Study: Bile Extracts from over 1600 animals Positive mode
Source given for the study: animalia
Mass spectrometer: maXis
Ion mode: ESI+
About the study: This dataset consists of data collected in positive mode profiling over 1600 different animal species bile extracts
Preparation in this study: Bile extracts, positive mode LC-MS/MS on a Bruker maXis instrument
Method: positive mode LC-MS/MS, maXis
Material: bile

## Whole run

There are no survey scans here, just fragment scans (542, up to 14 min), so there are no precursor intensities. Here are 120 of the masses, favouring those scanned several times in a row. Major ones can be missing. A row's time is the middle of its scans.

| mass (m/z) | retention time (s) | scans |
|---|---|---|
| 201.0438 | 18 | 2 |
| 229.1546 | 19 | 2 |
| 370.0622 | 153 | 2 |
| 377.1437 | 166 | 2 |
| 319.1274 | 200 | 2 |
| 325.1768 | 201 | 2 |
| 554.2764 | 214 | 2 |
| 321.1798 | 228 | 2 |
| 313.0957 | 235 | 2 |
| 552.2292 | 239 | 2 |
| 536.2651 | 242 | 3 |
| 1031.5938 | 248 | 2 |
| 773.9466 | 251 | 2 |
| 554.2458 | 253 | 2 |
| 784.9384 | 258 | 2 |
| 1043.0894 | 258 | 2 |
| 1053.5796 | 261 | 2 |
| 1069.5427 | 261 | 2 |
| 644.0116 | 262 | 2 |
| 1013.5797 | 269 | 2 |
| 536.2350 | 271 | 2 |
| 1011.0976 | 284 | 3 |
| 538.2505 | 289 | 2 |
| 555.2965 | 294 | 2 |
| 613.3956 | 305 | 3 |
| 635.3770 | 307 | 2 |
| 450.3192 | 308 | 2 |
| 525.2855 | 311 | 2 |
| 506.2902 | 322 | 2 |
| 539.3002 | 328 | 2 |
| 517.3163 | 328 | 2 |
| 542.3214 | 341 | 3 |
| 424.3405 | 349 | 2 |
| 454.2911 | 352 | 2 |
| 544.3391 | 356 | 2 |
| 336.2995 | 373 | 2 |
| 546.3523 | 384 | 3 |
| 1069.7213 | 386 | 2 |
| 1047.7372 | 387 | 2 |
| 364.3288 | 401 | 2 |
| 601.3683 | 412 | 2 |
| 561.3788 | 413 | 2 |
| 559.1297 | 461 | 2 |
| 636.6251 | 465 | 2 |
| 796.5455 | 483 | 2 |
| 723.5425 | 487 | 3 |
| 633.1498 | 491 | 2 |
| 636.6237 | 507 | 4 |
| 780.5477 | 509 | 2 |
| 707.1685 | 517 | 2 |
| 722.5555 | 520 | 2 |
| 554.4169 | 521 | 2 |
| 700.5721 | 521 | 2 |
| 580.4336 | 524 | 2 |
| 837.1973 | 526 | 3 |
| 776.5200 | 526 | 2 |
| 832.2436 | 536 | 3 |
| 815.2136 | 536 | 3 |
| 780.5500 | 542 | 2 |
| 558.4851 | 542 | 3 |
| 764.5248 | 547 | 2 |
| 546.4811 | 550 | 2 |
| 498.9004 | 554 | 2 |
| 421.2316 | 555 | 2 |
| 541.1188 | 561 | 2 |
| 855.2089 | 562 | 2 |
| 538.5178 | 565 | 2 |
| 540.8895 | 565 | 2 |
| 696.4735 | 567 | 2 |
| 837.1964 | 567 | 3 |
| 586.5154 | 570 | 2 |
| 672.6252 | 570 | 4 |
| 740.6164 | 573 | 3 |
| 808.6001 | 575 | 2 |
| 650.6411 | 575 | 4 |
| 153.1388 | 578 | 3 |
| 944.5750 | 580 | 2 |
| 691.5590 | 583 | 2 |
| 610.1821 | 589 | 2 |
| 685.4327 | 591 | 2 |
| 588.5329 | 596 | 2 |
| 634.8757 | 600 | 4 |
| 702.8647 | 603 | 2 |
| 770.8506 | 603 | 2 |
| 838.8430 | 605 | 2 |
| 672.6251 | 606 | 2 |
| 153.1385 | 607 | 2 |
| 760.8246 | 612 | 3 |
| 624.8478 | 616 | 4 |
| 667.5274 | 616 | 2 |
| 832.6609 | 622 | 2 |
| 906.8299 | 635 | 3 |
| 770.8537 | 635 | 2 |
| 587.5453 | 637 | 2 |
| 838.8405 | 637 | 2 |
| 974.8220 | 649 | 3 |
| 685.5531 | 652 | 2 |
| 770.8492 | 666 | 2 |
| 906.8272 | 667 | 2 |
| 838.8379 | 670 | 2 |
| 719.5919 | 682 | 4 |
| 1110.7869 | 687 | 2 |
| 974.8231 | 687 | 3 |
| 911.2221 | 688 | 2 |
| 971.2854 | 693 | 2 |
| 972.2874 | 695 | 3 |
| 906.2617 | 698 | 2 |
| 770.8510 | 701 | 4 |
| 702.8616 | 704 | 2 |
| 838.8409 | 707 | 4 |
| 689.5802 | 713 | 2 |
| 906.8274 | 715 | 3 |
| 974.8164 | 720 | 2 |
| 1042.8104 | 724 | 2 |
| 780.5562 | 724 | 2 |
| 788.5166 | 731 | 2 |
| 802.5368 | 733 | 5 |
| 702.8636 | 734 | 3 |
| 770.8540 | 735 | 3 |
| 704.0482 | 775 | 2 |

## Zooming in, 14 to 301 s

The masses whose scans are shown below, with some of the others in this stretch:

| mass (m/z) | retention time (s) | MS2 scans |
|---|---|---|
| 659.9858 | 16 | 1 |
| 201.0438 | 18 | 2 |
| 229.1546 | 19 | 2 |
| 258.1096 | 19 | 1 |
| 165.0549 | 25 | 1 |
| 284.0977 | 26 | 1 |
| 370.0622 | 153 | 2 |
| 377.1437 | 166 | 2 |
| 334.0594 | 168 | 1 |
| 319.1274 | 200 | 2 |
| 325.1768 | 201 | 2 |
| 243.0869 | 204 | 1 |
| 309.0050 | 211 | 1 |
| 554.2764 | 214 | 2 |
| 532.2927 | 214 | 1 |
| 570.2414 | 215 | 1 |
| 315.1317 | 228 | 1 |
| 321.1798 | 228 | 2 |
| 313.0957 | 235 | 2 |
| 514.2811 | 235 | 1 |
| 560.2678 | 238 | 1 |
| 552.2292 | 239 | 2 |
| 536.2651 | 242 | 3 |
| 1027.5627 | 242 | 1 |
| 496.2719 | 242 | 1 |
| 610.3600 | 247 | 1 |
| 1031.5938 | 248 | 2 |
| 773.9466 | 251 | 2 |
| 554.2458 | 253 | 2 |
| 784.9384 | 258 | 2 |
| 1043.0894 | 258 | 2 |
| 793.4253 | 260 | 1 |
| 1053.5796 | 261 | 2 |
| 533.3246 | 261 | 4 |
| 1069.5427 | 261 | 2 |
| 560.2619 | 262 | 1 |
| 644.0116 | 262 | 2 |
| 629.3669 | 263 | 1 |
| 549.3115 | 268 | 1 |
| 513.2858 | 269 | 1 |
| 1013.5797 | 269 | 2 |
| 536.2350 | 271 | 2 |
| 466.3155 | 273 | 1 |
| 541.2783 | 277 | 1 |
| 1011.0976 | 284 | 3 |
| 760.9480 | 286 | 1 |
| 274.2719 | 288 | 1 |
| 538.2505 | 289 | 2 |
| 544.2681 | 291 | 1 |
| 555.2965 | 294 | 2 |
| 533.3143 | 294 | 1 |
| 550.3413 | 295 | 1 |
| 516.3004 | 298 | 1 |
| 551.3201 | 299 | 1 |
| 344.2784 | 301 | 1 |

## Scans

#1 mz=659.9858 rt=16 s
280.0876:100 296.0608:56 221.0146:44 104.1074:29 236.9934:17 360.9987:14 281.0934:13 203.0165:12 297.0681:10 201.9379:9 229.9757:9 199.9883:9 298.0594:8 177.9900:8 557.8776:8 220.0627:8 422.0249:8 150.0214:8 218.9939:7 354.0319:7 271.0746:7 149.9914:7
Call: Reads as inorganic or metal-containing ion. A better scan would help confirm this.

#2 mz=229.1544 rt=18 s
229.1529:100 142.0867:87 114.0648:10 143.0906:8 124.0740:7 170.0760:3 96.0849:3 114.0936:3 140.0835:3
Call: Tentatively Tmap, CC(C(=O)N1CCCC1C(=O)[O-])[N+](C)(C)C (C11H20N2O3, [M+H]+). A better scan would help confirm this.
Possible structures for C11H20N2O3 [M+H]+ (probability): Tmap, CC(C(=O)N1CCCC1C(=O)[O-])[N+](C)(C)C, p=0.67; other, p=0.33
Annotated peaks: m/z 229.1529 C11H21N2O3+ (precursor); m/z 142.0867 C7H12NO2+ (loss of C4H9NO)

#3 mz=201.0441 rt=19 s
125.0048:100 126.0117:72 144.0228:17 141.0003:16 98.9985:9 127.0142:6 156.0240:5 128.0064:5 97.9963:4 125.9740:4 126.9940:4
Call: Likely formula C6H8N4O2S ([M+H]+, ion C6H9N4O2S+).

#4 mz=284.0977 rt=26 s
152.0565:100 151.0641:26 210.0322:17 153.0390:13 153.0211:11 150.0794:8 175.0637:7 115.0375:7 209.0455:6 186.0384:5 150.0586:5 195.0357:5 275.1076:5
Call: Likely formula C10H13N5O5 ([M+H]+, ion C10H14N5O5+). Likely class: Purine nucleosides. A better scan would help confirm this.
Possible structures for C10H13N5O5 [M+H]+ (probability): Guanosine, Nc1nc2c(ncn2C2OC(CO)C(O)C2O)c(=O)[nH]1, p=0.39; other, p=0.61
Annotated peaks: m/z 152.0565 C5H6N5O+

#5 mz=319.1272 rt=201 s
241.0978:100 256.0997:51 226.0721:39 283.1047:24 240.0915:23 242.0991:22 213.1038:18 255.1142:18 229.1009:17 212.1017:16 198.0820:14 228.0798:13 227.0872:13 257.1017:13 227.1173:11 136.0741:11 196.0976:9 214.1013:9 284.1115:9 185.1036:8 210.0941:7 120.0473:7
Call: Tentative composition C16H19N2O5+. This ion alone may not settle the call.

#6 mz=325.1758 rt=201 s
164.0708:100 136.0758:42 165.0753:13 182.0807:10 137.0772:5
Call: Tentative composition C16H25N2O5+. This spectrum alone may not be enough to confirm it.
Annotated peaks: m/z 182.0807 C9H12NO3+; m/z 164.0708 C9H10NO2+; m/z 136.0758 C8H10NO+

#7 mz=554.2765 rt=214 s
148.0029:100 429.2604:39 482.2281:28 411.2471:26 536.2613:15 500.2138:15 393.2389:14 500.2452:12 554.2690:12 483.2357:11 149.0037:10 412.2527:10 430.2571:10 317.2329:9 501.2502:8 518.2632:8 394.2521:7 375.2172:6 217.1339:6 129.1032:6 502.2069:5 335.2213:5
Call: Likely formula C26H45NO8S ([M+Na]+, ion C26H45NNaO8S+).
Possible structures for C26H45NO8S [M+Na]+ (probability): CC(CCC(=O)NCCS(=O)(=O)O)C1CCC2C3C(O)C(O)C4CC(O)CCC4(C)C3CC(O)C12C (in silico), p=0.08; CC(CCC(=O)NCCS(=O)(=O)O)C1CCC2C3C(O)CC4C(O)C(O)CCC4(C)C3CC(O)C12C, p=0.04; other, p=0.88
Annotated peaks: m/z 554.2690 C26H45NNaO8S+ (precursor); m/z 536.2613 C26H43NNaO7S+ (loss of H2O); m/z 483.2357 C23H40NaO7S+ (loss of C3H5NO); m/z 482.2281 C23H39NaO7S+•; m/z 429.2604 C24H38NaO5+; m/z 317.2329 C17H33O5+

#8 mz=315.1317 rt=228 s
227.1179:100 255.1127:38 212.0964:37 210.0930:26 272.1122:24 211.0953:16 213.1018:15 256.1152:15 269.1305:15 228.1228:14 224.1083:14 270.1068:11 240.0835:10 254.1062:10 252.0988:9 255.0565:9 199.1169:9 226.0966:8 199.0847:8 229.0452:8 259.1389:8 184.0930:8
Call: Likely formula C17H18N2O4 ([M+H]+, ion C17H19N2O4+). A better scan would help confirm this.
Annotated peaks: m/z 255.1127 C15H15N2O2+ (loss of C2H4O2); m/z 227.1179 C14H15N2O+ (loss of C3H4O3); m/z 224.1083 C15H14NO+ (loss of C2H5NO3); m/z 211.0953 C11H15O4+

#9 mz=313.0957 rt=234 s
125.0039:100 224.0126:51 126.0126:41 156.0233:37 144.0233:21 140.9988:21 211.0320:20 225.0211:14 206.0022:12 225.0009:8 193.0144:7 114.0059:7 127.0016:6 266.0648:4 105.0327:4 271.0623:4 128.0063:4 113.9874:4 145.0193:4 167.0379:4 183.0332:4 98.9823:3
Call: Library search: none. Tentative formulas, best first: C12H17N4O4S+, score 0.21.

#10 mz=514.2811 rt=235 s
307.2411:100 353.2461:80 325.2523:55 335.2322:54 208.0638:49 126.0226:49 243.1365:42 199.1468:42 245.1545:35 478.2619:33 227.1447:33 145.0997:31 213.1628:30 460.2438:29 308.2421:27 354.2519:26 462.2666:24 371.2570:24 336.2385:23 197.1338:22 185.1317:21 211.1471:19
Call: Ion formula C26H44NO7S+; adduct and structure open. Likely class: Steroids and steroid derivatives. A better scan would help confirm this.
Possible structures for C26H43NO7S [M+H]+ (probability): CC(CCC(=O)NCCS(=O)(=O)O)C1CCC2C3C(=CC(O)C12C)C1(C)CCC(O)CC1CC3O, p=0.24; CC(CCC(=O)NCCS(=O)(=O)O)C1CCC23C4C(CC(O)C12C)C1(C)CCC(O)CC1CC43O, p=0.05; other, p=0.71
Annotated peaks: m/z 478.2619 C26H40NO5S+ (loss of 2 H2O); m/z 371.2570 C24H35O3+; m/z 353.2461 C24H33O2+; m/z 325.2523 C23H33O+; m/z 307.2411 C23H31+; m/z 245.1545 C16H21O2+; m/z 243.1365 C16H19O2+; m/z 227.1447 C13H23OS+; m/z 213.1628 C16H21+; m/z 211.1471 C16H19+; m/z 208.0638 C7H14NO4S+; m/z 199.1468 C15H19+; m/z 185.1317 C14H17+; m/z 126.0226 C2H8NO3S+

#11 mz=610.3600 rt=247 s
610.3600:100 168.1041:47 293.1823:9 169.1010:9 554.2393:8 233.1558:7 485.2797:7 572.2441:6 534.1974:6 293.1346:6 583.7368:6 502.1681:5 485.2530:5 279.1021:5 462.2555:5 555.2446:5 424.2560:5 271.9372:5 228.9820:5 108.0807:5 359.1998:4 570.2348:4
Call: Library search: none. No formula scored well. Low-mass fragments fit 169.1010 C13H13+, 108.0807 C7H10N+.

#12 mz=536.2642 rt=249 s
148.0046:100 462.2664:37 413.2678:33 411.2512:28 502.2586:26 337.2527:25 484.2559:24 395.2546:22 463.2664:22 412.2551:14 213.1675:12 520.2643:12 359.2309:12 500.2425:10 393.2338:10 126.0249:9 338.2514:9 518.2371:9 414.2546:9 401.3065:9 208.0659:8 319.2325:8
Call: Likely formula C26H43NO7S ([M+Na]+, ion C26H43NNaO7S+).
Possible structures for C26H43NO7S [M+Na]+ (probability): CC(CCC(=O)NCCS(=O)(=O)O)C1CCC2C3C(O)CC4CC(=O)CCC4(C)C3CC(O)C12C, p=0.18; other, p=0.82
Annotated peaks: m/z 412.2551 C24H37NaO4+•; m/z 395.2546 C24H36NaO3+; m/z 213.1675 C13H25S+; m/z 148.0046 C2H7NNaO3S+

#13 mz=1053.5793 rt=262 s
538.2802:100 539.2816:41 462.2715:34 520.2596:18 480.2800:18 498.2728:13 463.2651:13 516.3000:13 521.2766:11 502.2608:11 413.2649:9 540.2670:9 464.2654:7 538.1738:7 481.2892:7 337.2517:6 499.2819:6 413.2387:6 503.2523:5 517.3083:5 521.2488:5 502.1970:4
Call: Ion formula C52H90N2NaO14S2+; adduct and structure open. Much of the strong signal is not assigned to this ion.

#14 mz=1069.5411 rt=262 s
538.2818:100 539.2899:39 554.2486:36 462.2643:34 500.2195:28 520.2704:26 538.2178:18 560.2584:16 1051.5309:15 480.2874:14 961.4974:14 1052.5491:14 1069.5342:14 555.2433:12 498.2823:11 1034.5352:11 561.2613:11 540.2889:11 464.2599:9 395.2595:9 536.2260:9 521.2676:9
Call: Tentative composition C52H90KN2O14S2+. This ion alone may not settle the call. Much of the strong signal is not assigned to this ion.

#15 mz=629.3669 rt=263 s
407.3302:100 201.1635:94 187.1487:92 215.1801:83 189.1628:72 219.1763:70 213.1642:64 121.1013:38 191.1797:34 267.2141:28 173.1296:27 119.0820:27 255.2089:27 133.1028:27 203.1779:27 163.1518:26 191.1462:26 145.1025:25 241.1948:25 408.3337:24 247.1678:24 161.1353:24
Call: Tentative composition C36H53O9+.
Annotated peaks: m/z 407.3302 C29H43O+; m/z 255.2089 C19H27+; m/z 247.1678 C16H23O2+; m/z 241.1948 C18H25+; m/z 215.1801 C16H23+; m/z 213.1642 C16H21+; m/z 203.1779 C15H23+; m/z 201.1635 C15H21+; m/z 191.1797 C14H23+; m/z 189.1628 C14H21+; m/z 187.1487 C14H19+; m/z 121.1013 C9H13+

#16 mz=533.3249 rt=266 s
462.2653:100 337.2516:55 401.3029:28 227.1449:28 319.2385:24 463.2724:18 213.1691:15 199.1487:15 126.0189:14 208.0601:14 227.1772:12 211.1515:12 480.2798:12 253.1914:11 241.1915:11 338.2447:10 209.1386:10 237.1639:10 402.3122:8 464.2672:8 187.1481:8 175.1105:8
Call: Tentatively Taurocholic acid, CC(CCC(=O)NCCS(=O)(=O)O)C1CCC2C3C(O)CC4CC(O)CCC4(C)C3CC(O)C12C (C26H45NO7S, [M+NH4]+).
Possible structures for C26H45NO7S [M+NH4]+ (probability): Taurocholic acid, CC(CCC(=O)NCCS(=O)(=O)O)C1CCC2C3C(O)CC4CC(O)CCC4(C)C3CC(O)C12C, p=0.69; CC(CCC(=O)NCCS(=O)(=O)O)C1CCC2C3(O)CCC4CC(O)CCC4(C)C3CC(O)C12C, p=0.09; CC1CC(O)CC2CC(O)C3C(CC(O)C4(C)C(C(C)CCC(=O)NCCS(=O)(=O)O)CCC34)C12, p=0.04; other, p=0.18
Annotated peaks: m/z 480.2798 C26H42NO5S+ (loss of 2 H2O + NH3); m/z 463.2724 C23H43O7S+ (loss of C3H6N2); m/z 462.2653 C26H40NO4S+; m/z 401.3029 C21H41N2O5+; m/z 319.2385 C19H31N2O2+; m/z 253.1914 C14H25N2O2+; m/z 241.1915 C13H25N2O2+; m/z 227.1449 C13H23OS+; m/z 211.1515 C13H23S+; m/z 209.1386 C9H21O5+; m/z 208.0601 C10H10NO4+; m/z 199.1487 C15H19+; m/z 187.1481 C14H19+; m/z 175.1105 C12H15O+; m/z 126.0189 C5H4NO3+

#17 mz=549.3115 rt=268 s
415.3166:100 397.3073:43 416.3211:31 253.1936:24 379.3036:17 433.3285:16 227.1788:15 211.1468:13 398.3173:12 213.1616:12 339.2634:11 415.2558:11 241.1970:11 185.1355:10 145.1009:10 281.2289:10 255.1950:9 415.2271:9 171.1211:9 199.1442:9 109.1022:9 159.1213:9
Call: Tentative composition C27H49O9S+. Much of the strong signal is not assigned to this ion.

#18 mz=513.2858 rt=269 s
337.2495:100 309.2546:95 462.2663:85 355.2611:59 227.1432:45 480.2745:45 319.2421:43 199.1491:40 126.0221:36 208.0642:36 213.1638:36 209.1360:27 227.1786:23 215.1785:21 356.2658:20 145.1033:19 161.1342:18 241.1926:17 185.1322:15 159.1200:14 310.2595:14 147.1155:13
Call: Likely formula C27H48O9S ([M+H-2H2O]+, ion C27H45O7S+). A better scan would help confirm this.
Possible structures for C27H48O9S [M+H-2H2O]+ (probability): 5beta-scymnol sulfate, CC(CCC(O)C(CO)COS(=O)(=O)O)C1CCC2C3C(O)CC4CC(O)CCC4(C)C3CC(O)C12C, p=0.32; other, p=0.68
Annotated peaks: m/z 355.2611 C24H35O2+; m/z 319.2421 C24H31+; m/z 227.1786 C17H23+; m/z 227.1432 C16H19O+; m/z 215.1785 C16H23+; m/z 213.1638 C16H21+; m/z 209.1360 C13H21S+; m/z 199.1491 C15H19+; m/z 185.1322 C14H17+; m/z 159.1200 C9H19S+; m/z 145.1033 C8H17S+

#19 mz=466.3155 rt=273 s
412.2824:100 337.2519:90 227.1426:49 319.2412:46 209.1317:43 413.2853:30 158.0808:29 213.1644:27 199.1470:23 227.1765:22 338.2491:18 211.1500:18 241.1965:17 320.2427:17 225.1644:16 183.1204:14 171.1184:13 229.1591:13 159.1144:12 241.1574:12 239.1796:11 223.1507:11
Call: C26H43NO6, [M+H]+: glycocholic acid or an isomer (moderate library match). CC(CCC(=O)NCC(=O)O)C1CCC2C3C(O)CC4CC(O)CCC4(C)C3CC(O)C12C.
Annotated peaks: m/z 412.2824 C26H38NO3+ (loss of 3 H2O); m/z 337.2519 C24H33O+; m/z 319.2412 C24H31+; m/z 241.1574 C17H21O+; m/z 239.1796 C18H23+; m/z 229.1591 C16H21O+; m/z 227.1426 C16H19O+; m/z 225.1644 C17H21+; m/z 213.1644 C16H21+; m/z 209.1317 C16H17+; m/z 199.1470 C15H19+; m/z 158.0808 C7H12NO3+

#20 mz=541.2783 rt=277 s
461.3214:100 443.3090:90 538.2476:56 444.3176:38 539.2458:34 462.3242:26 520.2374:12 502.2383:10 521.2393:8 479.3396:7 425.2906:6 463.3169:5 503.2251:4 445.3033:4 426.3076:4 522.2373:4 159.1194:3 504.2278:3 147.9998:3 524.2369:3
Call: [M+Na]+ of C26H46O8S; probably CC(CCC(CCO)OS(=O)(=O)O)C1CCC2C3C(O)CC4CC(O)CCC4(C)C3CC(O)C12C or a near isomer.

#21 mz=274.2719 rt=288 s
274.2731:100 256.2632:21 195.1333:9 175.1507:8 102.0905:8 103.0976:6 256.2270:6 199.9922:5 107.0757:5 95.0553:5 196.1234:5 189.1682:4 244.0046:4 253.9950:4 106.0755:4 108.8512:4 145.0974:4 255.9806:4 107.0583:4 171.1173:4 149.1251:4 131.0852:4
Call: Tentative composition C16H36NO2+. A better scan would help confirm this.

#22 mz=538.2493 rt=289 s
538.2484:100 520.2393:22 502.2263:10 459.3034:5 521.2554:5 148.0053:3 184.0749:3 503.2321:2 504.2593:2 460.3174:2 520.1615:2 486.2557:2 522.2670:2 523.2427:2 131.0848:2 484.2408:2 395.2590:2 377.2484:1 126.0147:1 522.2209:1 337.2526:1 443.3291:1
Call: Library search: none. Tentative formulas, best first: C27H35F3N3O5+, score 0.17. Neutral losses: H2O to 520.2393, 2 H2O to 502.2263. Low-mass fragments fit 131.0848 C10H11+.

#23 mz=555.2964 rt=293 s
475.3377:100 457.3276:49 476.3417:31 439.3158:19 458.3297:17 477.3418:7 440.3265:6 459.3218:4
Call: Likely formula C27H48O8S ([M+Na]+, ion C27H48NaO8S+). A better scan would help confirm this.
Annotated peaks: m/z 475.3377 C27H48NaO5+ (loss of SO3); m/z 457.3276 C27H46NaO4+ (loss of H2O4S)

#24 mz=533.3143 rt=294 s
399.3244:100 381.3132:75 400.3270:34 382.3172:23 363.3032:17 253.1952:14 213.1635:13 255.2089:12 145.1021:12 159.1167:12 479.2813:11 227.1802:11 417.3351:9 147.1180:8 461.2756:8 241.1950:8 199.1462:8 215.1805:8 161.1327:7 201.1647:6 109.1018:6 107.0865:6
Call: Comes out with scan 23, and the two masses fit one molecule, C27H48O8S, as [M+Na]+ there and [M+H]+ here. The ion is then C27H49O8S+.

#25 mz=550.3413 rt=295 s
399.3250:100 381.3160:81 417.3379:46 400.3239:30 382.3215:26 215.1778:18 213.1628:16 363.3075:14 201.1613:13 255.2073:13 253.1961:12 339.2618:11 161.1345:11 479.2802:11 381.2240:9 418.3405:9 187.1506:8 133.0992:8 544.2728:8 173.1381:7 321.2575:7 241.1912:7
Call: Elutes with scan 23, and the two masses fit one molecule, C27H48O8S, as [M+Na]+ there and [M+NH4]+ here. That would make the ion C27H52NO8S+.
Annotated peaks: m/z 479.2802 C27H43O5S+; m/z 417.3379 C24H49O3S+; m/z 400.3239 C23H46NO2S+; m/z 381.3160 C24H45OS+; m/z 321.2575 C24H33+; m/z 253.1961 C19H25+; m/z 215.1778 C16H23+; m/z 213.1628 C16H21+; m/z 187.1506 C11H23S+

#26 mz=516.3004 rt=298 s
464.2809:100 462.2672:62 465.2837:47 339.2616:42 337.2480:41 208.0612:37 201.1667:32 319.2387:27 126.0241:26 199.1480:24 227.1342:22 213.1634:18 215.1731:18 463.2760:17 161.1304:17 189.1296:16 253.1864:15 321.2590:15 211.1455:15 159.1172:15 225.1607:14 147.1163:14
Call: Ion formula C26H46NO7S+; adduct and structure open.
Annotated peaks: m/z 463.2760 C26H41NO4S+•; m/z 462.2672 C26H40NO4S+ (loss of 3 H2O); m/z 213.1634 C16H21+; m/z 208.0612 C10H10NO4+; m/z 201.1667 C12H25S+; m/z 199.1480 C15H19+; m/z 189.1296 C10H21OS+; m/z 159.1172 C12H15+; m/z 147.1163 C11H15+

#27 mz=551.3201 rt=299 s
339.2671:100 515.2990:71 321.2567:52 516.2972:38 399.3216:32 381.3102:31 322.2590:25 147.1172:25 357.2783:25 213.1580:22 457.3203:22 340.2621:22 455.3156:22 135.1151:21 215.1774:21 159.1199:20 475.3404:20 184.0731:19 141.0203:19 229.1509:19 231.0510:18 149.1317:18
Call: Tentative composition C30H47O9+. Likely class: Steroids and steroid derivatives.
Annotated peaks: m/z 515.2990 C30H43O7+ (loss of 2 H2O); m/z 455.3156 C29H43O4+ (loss of CH4O5); m/z 357.2783 C24H37O2+; m/z 339.2671 C24H35O+; m/z 321.2567 C24H33+; m/z 231.0510 C9H11O7+; m/z 149.1317 C11H17+; m/z 147.1172 C11H15+

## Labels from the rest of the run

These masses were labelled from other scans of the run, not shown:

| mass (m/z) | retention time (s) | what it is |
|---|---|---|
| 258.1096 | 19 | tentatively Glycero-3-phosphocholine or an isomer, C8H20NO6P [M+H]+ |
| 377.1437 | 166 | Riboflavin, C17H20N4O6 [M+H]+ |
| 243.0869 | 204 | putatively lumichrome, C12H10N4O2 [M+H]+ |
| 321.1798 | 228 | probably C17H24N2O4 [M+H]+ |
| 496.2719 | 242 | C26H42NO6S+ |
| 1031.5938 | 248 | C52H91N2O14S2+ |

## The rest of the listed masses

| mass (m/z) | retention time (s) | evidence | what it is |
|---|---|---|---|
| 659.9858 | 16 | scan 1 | probably an inorganic or metal-containing ion |
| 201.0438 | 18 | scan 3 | probably C6H8N4O2S [M+H]+ |
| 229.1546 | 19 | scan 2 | tentatively Tmap, C11H20N2O3 [M+H]+ |
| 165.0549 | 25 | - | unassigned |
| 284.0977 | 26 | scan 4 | probably C10H13N5O5 [M+H]+ |
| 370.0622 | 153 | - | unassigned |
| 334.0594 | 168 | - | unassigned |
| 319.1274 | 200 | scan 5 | tentatively C16H19N2O5+ |
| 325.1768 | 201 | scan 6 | tentatively C16H25N2O5+ |
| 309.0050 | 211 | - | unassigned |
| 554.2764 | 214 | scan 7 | probably C26H45NO8S [M+Na]+ |
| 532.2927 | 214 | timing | probably [M+H]+ of the molecule that gives 554.2764 (C26H45NO8S) |
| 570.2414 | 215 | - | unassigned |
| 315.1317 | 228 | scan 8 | probably C17H18N2O4 [M+H]+ |
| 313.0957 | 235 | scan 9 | unassigned |
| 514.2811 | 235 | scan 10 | probably C26H44NO7S+ |
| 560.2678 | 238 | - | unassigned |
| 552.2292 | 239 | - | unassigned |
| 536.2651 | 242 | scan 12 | probably C26H43NO7S [M+Na]+ |
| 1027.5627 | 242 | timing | probably [2M+H]+ of the molecule that gives 536.2651 (C26H43NO7S) |
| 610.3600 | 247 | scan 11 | unassigned |
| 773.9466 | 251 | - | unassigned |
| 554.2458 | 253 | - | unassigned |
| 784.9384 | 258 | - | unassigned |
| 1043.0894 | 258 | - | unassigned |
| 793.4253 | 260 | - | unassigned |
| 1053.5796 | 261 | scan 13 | probably C52H90N2NaO14S2+ (the spectrum may be mixed) |
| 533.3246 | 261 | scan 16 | tentatively Taurocholic acid, C26H45NO7S [M+NH4]+ |
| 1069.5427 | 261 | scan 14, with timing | probably [2M+K]+ of the molecule that gives 533.3246 (tentatively Taurocholic acid) |
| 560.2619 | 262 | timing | probably [M+2Na-H]+ of the molecule that gives 533.3246 (tentatively Taurocholic acid) |
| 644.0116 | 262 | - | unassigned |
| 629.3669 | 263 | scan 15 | tentatively C36H53O9+ |
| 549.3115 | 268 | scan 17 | tentatively C27H49O9S+ (the spectrum may be mixed) |
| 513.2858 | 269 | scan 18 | probably C27H48O9S [M+H-2H2O]+ |
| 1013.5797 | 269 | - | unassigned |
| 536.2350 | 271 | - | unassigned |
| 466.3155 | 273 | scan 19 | tentatively glycocholic acid or an isomer, C26H43NO6 [M+H]+ |
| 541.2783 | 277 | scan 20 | likely CC(CCC(CCO)OS(=O)(=O)O)C1CCC2C3C(O)CC4CC(O)CCC4(C)C3CC(O)C12C or an isomer, C26H46O8S [M+Na]+ |
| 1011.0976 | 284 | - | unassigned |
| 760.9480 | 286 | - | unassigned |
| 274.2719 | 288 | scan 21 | tentatively C16H36NO2+ |
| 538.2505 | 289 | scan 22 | unassigned |
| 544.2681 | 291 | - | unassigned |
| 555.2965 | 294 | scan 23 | probably C27H48O8S [M+Na]+ |
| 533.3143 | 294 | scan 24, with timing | probably [M+H]+ of the molecule that gives 555.2965 (C27H48O8S) |
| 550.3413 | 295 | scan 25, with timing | probably [M+NH4]+ of the molecule that gives 555.2965 (C27H48O8S) |
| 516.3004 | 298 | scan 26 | C26H46NO7S+ |
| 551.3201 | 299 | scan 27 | tentatively C30H47O9+ |
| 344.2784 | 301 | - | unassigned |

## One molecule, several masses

- At 214 s, 2 masses probably come from one molecule, C26H45NO8S: 554.2764 [M+Na]+ and 532.2927 [M+H]+.
- At 242 s, 2 masses probably come from one molecule, C26H43NO7S: 536.2651 [M+Na]+ and 1027.5627 [2M+H]+.
- At 261 s, 3 masses probably come from one molecule, tentatively Taurocholic acid (C26H45NO7S): 533.3246 [M+NH4]+, 560.2619 [M+2Na-H]+ and 1069.5427 [2M+K]+.
- At 294 s, 3 masses probably come from one molecule, C27H48O8S: 555.2965 [M+Na]+, 533.3143 [M+H]+ and 550.3413 [M+NH4]+.